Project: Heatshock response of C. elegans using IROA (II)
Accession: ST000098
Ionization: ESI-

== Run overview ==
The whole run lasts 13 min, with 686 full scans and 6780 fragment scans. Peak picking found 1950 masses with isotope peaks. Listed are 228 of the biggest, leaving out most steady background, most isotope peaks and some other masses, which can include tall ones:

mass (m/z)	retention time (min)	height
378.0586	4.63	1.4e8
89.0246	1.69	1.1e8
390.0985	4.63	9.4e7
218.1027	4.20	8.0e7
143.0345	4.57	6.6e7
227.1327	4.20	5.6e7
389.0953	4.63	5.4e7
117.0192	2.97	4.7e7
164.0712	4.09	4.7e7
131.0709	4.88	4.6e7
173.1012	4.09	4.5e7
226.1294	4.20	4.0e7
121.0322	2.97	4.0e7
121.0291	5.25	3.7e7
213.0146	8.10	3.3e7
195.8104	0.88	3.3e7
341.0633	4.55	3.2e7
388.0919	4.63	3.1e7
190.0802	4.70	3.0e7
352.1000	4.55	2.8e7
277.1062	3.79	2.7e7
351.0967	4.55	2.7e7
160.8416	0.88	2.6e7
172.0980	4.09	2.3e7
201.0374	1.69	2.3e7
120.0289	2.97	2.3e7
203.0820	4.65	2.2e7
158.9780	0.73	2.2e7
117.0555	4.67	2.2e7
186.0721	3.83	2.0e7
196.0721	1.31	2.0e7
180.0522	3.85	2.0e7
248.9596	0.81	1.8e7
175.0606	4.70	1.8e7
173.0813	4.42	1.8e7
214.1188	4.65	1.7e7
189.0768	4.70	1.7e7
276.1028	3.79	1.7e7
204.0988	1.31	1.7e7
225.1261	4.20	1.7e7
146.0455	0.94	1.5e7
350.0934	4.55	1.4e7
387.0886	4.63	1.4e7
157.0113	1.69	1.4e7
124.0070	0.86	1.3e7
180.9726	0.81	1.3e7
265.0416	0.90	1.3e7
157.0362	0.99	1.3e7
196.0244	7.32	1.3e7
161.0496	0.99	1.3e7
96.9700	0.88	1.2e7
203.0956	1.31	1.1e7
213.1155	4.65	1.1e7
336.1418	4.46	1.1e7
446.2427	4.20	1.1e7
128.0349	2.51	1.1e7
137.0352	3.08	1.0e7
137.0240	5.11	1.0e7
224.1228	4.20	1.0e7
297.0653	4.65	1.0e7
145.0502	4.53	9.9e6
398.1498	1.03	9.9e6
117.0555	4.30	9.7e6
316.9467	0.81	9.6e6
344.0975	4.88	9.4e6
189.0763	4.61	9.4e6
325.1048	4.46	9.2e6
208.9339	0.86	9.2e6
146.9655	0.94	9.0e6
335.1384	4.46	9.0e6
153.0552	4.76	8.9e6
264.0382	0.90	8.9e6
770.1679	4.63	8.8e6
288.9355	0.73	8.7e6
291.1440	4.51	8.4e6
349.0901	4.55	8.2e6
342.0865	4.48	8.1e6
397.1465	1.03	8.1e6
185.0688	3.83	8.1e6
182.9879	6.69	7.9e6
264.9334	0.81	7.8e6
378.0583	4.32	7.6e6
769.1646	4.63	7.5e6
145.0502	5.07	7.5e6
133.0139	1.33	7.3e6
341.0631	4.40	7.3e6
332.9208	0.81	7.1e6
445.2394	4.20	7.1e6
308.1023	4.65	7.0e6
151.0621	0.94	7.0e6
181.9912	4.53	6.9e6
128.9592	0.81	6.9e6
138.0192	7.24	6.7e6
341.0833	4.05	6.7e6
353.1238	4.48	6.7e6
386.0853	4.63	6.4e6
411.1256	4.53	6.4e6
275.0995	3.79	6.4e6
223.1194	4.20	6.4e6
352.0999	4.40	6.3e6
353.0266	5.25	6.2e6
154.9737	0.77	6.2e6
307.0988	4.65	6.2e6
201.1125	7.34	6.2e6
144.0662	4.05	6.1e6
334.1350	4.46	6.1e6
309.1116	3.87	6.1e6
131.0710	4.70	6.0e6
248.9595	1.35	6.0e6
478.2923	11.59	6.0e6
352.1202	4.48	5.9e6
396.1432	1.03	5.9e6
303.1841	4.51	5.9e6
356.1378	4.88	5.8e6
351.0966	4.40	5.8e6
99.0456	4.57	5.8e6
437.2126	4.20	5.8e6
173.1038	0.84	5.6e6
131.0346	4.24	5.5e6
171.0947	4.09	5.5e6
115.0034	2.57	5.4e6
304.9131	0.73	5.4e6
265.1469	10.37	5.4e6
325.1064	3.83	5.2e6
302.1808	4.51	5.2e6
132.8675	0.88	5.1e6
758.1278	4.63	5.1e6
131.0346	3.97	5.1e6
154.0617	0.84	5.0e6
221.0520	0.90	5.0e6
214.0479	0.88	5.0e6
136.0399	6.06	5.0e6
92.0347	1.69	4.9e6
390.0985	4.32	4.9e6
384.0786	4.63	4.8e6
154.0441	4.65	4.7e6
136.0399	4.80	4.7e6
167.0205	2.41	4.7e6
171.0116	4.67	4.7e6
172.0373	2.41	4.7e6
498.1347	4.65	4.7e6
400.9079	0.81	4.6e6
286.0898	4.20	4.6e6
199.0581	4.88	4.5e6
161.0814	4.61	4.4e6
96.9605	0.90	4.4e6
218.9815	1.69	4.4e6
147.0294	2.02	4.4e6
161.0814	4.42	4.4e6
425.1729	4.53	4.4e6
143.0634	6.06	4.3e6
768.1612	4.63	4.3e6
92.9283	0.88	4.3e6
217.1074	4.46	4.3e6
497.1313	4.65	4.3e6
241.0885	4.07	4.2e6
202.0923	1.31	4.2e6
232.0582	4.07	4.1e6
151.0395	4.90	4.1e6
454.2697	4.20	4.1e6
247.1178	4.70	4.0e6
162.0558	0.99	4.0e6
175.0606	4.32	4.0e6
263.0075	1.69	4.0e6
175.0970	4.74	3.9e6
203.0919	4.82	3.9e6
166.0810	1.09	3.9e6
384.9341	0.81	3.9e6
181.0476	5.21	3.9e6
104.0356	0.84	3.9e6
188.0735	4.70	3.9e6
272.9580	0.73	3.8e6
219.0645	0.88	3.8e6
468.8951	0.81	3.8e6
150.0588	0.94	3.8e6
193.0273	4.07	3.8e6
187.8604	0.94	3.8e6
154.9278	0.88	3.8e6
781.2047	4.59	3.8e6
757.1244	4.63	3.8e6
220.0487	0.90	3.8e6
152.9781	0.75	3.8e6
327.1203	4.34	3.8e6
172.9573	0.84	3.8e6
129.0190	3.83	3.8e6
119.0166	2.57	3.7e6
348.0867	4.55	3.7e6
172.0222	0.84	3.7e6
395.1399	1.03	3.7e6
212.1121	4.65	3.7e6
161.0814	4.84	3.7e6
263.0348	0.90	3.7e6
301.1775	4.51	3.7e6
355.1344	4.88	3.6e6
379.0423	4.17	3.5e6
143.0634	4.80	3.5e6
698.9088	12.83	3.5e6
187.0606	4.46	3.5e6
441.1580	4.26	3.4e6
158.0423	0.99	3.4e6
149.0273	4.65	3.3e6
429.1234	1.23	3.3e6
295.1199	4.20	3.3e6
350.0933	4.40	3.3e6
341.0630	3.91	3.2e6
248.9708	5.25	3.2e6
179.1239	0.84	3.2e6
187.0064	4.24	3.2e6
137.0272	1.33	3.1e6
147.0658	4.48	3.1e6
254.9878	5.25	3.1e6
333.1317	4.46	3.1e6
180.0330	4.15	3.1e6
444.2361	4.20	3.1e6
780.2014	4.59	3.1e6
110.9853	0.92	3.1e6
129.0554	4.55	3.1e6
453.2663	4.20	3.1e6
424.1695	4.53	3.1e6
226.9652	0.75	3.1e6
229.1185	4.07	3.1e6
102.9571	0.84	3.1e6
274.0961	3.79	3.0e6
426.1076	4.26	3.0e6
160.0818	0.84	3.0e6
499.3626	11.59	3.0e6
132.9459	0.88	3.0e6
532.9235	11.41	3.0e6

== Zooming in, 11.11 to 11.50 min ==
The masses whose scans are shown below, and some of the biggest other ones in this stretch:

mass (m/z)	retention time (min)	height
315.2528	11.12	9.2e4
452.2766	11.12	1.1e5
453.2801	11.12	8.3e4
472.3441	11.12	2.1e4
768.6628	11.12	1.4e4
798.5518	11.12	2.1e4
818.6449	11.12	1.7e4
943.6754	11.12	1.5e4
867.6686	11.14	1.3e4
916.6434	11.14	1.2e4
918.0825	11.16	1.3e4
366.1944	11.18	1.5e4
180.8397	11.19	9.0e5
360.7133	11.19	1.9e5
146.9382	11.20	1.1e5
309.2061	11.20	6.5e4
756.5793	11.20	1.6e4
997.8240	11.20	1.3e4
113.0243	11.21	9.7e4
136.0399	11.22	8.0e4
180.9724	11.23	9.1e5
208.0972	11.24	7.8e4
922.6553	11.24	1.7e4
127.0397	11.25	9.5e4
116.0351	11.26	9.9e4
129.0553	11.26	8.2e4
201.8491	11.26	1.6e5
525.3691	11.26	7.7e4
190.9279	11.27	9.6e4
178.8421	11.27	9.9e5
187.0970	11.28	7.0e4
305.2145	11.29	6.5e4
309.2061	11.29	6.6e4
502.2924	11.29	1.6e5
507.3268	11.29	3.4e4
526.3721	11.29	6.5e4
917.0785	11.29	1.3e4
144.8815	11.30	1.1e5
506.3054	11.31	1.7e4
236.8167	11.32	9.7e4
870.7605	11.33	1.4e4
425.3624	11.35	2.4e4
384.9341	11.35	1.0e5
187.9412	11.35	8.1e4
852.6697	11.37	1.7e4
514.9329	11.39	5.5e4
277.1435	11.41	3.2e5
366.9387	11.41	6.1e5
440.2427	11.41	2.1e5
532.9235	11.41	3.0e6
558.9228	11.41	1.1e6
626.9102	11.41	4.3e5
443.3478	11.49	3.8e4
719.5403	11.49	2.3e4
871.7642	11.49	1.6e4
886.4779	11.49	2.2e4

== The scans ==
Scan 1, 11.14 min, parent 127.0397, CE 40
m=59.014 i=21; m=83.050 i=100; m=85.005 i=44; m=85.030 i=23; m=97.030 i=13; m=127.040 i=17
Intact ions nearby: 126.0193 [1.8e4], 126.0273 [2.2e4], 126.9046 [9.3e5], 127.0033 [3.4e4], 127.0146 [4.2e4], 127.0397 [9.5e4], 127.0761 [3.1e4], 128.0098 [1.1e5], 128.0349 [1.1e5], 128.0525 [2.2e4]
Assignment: Composition C6H7O3-; not identified further.
Assigned peaks: 59.014 C2H3O2- loss of C4H4O; 83.050 C5H7O- loss of CO2; 85.030 C4H5O2- loss of C2H2O; 97.030 C5H5O2- loss of CH2O; 127.040 C6H7O3- precursor

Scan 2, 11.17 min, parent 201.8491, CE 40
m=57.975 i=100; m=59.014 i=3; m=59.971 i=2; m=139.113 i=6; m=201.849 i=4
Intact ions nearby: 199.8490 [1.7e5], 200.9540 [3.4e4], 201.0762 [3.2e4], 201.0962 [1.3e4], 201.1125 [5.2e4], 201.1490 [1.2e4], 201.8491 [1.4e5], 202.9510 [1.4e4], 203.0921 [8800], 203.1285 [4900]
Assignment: Likely inorganic or metal-containing ion.

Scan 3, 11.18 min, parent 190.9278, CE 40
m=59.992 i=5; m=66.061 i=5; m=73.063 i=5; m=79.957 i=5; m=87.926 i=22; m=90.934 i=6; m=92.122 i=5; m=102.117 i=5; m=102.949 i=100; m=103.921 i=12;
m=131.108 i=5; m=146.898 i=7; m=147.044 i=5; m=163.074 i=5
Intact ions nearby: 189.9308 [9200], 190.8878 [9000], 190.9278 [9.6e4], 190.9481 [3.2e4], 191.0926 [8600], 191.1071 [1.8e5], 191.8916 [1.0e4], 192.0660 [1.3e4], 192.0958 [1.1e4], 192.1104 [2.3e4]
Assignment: Likely inorganic or metal-containing ion. The spectrum may be mixed.

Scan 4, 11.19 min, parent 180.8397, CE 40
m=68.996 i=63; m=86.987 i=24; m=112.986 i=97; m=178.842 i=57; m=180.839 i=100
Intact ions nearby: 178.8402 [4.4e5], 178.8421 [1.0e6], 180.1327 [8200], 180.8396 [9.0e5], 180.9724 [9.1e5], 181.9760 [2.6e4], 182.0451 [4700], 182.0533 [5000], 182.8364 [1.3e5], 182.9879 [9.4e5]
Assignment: Likely inorganic or metal-containing ion. The spectrum may be mixed.

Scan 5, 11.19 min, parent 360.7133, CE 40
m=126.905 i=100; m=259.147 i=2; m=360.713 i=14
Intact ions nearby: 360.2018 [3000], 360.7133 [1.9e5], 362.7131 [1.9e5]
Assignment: Likely inorganic or metal-containing ion.

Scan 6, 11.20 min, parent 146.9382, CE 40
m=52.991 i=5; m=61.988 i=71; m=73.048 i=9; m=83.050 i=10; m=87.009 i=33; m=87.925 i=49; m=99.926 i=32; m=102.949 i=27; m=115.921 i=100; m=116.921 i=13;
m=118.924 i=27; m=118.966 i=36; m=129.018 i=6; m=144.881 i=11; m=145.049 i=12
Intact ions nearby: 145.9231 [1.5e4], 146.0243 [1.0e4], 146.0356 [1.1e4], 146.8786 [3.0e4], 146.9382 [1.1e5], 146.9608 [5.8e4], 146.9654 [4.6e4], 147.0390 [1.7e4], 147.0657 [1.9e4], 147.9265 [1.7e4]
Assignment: Likely inorganic or metal-containing ion. The spectrum may be mixed.

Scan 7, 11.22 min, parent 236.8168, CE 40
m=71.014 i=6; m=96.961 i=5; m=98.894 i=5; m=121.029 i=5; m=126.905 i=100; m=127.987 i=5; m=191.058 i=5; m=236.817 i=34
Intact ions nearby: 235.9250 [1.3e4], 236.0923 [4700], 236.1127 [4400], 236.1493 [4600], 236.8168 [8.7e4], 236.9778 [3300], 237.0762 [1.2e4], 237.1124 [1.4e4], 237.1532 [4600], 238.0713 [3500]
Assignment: Likely inorganic or metal-containing ion.

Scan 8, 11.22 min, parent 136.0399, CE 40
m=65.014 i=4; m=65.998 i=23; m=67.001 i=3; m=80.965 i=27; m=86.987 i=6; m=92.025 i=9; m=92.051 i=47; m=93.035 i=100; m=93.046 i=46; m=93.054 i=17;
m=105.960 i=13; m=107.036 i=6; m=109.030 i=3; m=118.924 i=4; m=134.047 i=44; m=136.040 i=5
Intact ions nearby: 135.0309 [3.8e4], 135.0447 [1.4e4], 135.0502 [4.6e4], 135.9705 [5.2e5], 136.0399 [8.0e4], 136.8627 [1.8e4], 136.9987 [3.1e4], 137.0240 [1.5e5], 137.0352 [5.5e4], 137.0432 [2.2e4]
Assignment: Mass differences fit HNCO to 93.035, CO2 to 92.051. The spectrum may be mixed.

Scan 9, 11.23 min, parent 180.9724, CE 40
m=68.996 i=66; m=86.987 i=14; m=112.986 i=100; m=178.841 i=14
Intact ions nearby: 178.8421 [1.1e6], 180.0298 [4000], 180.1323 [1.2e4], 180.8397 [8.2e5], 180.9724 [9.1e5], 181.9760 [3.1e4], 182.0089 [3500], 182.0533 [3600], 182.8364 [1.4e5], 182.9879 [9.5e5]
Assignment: Likely Trifluoroacetic acid, O=C(O)C(F)(F)F (C2HF3O2, [M-H+HCOONa]-). Class: Carboxylic acids and derivatives. Another ion of the same compound would help confirm this.
Assigned peaks: 68.996 CF3-; 86.987 CHFNaO2- loss of C2F2O2; 112.986 C2F3O2- loss of CHNaO2

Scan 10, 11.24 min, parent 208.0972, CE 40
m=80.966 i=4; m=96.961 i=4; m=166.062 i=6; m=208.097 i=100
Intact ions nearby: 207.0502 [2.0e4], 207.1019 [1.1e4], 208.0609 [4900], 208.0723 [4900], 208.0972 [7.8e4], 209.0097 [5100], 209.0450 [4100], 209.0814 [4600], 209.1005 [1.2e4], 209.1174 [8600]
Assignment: Ion formula probably C11H14NO3-.

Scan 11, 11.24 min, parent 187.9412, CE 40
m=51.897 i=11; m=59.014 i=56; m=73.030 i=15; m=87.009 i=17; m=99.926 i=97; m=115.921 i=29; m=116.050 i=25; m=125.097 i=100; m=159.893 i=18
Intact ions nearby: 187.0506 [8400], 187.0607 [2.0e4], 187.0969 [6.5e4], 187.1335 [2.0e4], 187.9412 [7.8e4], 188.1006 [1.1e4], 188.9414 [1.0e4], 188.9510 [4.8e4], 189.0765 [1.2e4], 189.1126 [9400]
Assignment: Unassigned.

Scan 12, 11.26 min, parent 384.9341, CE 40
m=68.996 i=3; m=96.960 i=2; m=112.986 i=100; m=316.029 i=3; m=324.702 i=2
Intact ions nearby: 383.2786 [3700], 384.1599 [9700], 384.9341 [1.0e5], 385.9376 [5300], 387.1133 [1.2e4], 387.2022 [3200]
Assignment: Likely inorganic or metal-containing ion.

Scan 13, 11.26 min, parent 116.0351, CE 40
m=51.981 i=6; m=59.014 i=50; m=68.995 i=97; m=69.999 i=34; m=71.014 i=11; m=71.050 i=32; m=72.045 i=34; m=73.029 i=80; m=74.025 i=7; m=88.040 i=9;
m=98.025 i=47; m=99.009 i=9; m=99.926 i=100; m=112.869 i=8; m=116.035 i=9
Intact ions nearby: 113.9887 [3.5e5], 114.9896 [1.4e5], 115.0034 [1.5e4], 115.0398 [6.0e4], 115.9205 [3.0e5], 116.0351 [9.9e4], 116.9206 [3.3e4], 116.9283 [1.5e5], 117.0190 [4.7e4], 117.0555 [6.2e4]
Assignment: Composition C4H6NO3-; not identified further. The spectrum may be mixed.

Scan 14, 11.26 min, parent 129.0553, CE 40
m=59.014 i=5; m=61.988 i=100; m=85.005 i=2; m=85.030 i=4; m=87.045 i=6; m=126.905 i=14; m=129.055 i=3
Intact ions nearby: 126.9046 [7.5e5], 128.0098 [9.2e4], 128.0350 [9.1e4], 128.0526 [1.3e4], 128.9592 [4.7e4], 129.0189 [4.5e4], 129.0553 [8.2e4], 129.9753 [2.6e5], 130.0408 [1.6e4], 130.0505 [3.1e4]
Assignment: Composition C6H9O3-; not identified further. Some main peaks are unassigned, so the spectrum may be mixed. The spectrum may be mixed.

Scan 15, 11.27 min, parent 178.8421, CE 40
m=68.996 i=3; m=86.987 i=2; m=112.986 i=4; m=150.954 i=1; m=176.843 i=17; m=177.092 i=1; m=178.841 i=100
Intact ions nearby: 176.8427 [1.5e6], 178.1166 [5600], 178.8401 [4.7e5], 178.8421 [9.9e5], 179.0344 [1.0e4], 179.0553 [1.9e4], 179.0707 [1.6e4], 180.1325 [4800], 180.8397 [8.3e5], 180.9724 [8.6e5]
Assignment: Likely inorganic or metal-containing ion.

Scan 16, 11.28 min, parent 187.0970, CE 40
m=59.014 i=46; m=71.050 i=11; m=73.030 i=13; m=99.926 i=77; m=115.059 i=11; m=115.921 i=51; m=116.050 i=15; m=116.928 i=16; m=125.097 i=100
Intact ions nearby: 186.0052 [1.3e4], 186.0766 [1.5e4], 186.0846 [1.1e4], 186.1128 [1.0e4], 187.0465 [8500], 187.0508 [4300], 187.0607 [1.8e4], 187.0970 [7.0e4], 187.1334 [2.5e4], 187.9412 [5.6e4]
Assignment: Composition C9H15O4-; not identified further. Some main peaks are unassigned, so the spectrum may be mixed. The spectrum may be mixed.

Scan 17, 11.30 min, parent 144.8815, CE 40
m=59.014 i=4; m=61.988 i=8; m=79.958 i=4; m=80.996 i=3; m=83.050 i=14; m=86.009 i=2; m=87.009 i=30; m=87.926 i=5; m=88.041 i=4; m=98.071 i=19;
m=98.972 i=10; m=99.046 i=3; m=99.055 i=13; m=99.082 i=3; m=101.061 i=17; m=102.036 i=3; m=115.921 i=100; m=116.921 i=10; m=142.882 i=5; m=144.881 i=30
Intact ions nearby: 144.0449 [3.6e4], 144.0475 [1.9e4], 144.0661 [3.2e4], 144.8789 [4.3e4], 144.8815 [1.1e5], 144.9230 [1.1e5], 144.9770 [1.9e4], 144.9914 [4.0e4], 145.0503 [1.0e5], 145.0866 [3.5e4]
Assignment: No confident match or formula. The spectrum may be mixed.

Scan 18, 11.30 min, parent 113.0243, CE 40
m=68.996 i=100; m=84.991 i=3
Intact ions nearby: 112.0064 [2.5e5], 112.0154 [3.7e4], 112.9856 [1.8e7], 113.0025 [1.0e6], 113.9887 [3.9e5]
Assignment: Ion C5H5O3-, likely [M-H]- of C5H6O3; structure open. Some main peaks are unassigned, so the spectrum may be mixed. The spectrum may be mixed.

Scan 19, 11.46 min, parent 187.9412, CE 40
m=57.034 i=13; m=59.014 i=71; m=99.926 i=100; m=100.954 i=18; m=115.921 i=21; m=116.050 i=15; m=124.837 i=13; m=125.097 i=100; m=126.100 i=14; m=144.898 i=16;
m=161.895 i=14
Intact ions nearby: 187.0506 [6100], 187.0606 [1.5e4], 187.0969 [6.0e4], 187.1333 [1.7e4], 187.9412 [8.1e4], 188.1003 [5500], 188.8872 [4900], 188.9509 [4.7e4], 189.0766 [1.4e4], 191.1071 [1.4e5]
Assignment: No confident match or formula.

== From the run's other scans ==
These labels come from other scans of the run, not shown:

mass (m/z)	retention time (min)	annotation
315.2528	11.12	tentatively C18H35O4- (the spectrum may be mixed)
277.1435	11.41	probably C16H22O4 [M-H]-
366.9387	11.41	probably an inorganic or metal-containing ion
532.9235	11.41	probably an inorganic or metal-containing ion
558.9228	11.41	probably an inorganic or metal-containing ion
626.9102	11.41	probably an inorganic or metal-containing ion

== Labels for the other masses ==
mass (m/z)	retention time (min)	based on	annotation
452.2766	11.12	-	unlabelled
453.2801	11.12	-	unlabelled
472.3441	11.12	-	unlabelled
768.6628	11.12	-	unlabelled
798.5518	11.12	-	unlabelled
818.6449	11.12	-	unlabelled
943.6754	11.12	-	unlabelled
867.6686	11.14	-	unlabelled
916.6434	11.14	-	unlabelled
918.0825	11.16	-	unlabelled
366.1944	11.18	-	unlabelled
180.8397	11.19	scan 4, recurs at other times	probably an inorganic or metal-containing ion (perhaps background, or a peak's tail)
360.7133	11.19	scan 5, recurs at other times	probably an inorganic or metal-containing ion (perhaps background, or a peak's tail)
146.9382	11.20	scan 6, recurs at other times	probably an inorganic or metal-containing ion (perhaps background, or a peak's tail)
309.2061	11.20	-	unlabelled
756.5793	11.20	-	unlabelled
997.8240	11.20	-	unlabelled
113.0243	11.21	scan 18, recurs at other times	probably C5H6O3 [M-H]- (the spectrum may be mixed) (perhaps background, or a peak's tail)
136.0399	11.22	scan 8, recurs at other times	unlabelled (perhaps background, or a peak's tail)
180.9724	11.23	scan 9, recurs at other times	likely Trifluoroacetic acid, C2HF3O2 [M-H+HCOONa]-, usually a lab contaminant (perhaps background, or a peak's tail)
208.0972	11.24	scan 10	tentatively C11H14NO3-
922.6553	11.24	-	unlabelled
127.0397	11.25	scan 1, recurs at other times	C6H7O3- (perhaps background, or a peak's tail)
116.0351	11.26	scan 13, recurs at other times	probably C4H6NO3- (the spectrum may be mixed) (perhaps background, or a peak's tail)
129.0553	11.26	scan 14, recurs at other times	probably C6H9O3- (the spectrum may be mixed) (perhaps background, or a peak's tail)
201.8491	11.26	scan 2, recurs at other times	probably an inorganic or metal-containing ion (perhaps background, or a peak's tail)
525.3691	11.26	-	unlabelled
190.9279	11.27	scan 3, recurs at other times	probably an inorganic or metal-containing ion (perhaps background, or a peak's tail)
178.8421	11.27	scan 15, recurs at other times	probably an inorganic or metal-containing ion (perhaps background, or a peak's tail)
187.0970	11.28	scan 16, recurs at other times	probably C9H15O4- (the spectrum may be mixed) (perhaps background, or a peak's tail)
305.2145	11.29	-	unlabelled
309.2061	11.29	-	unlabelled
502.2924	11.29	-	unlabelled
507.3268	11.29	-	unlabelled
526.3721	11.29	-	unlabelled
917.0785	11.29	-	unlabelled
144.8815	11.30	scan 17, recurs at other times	unlabelled (perhaps background, or a peak's tail)
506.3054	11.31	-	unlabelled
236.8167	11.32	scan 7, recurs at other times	probably an inorganic or metal-containing ion (perhaps background, or a peak's tail)
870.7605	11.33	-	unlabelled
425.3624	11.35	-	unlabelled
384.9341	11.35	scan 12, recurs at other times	probably an inorganic or metal-containing ion (perhaps background, or a peak's tail)
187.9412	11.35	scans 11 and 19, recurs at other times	unlabelled (perhaps background, or a peak's tail)
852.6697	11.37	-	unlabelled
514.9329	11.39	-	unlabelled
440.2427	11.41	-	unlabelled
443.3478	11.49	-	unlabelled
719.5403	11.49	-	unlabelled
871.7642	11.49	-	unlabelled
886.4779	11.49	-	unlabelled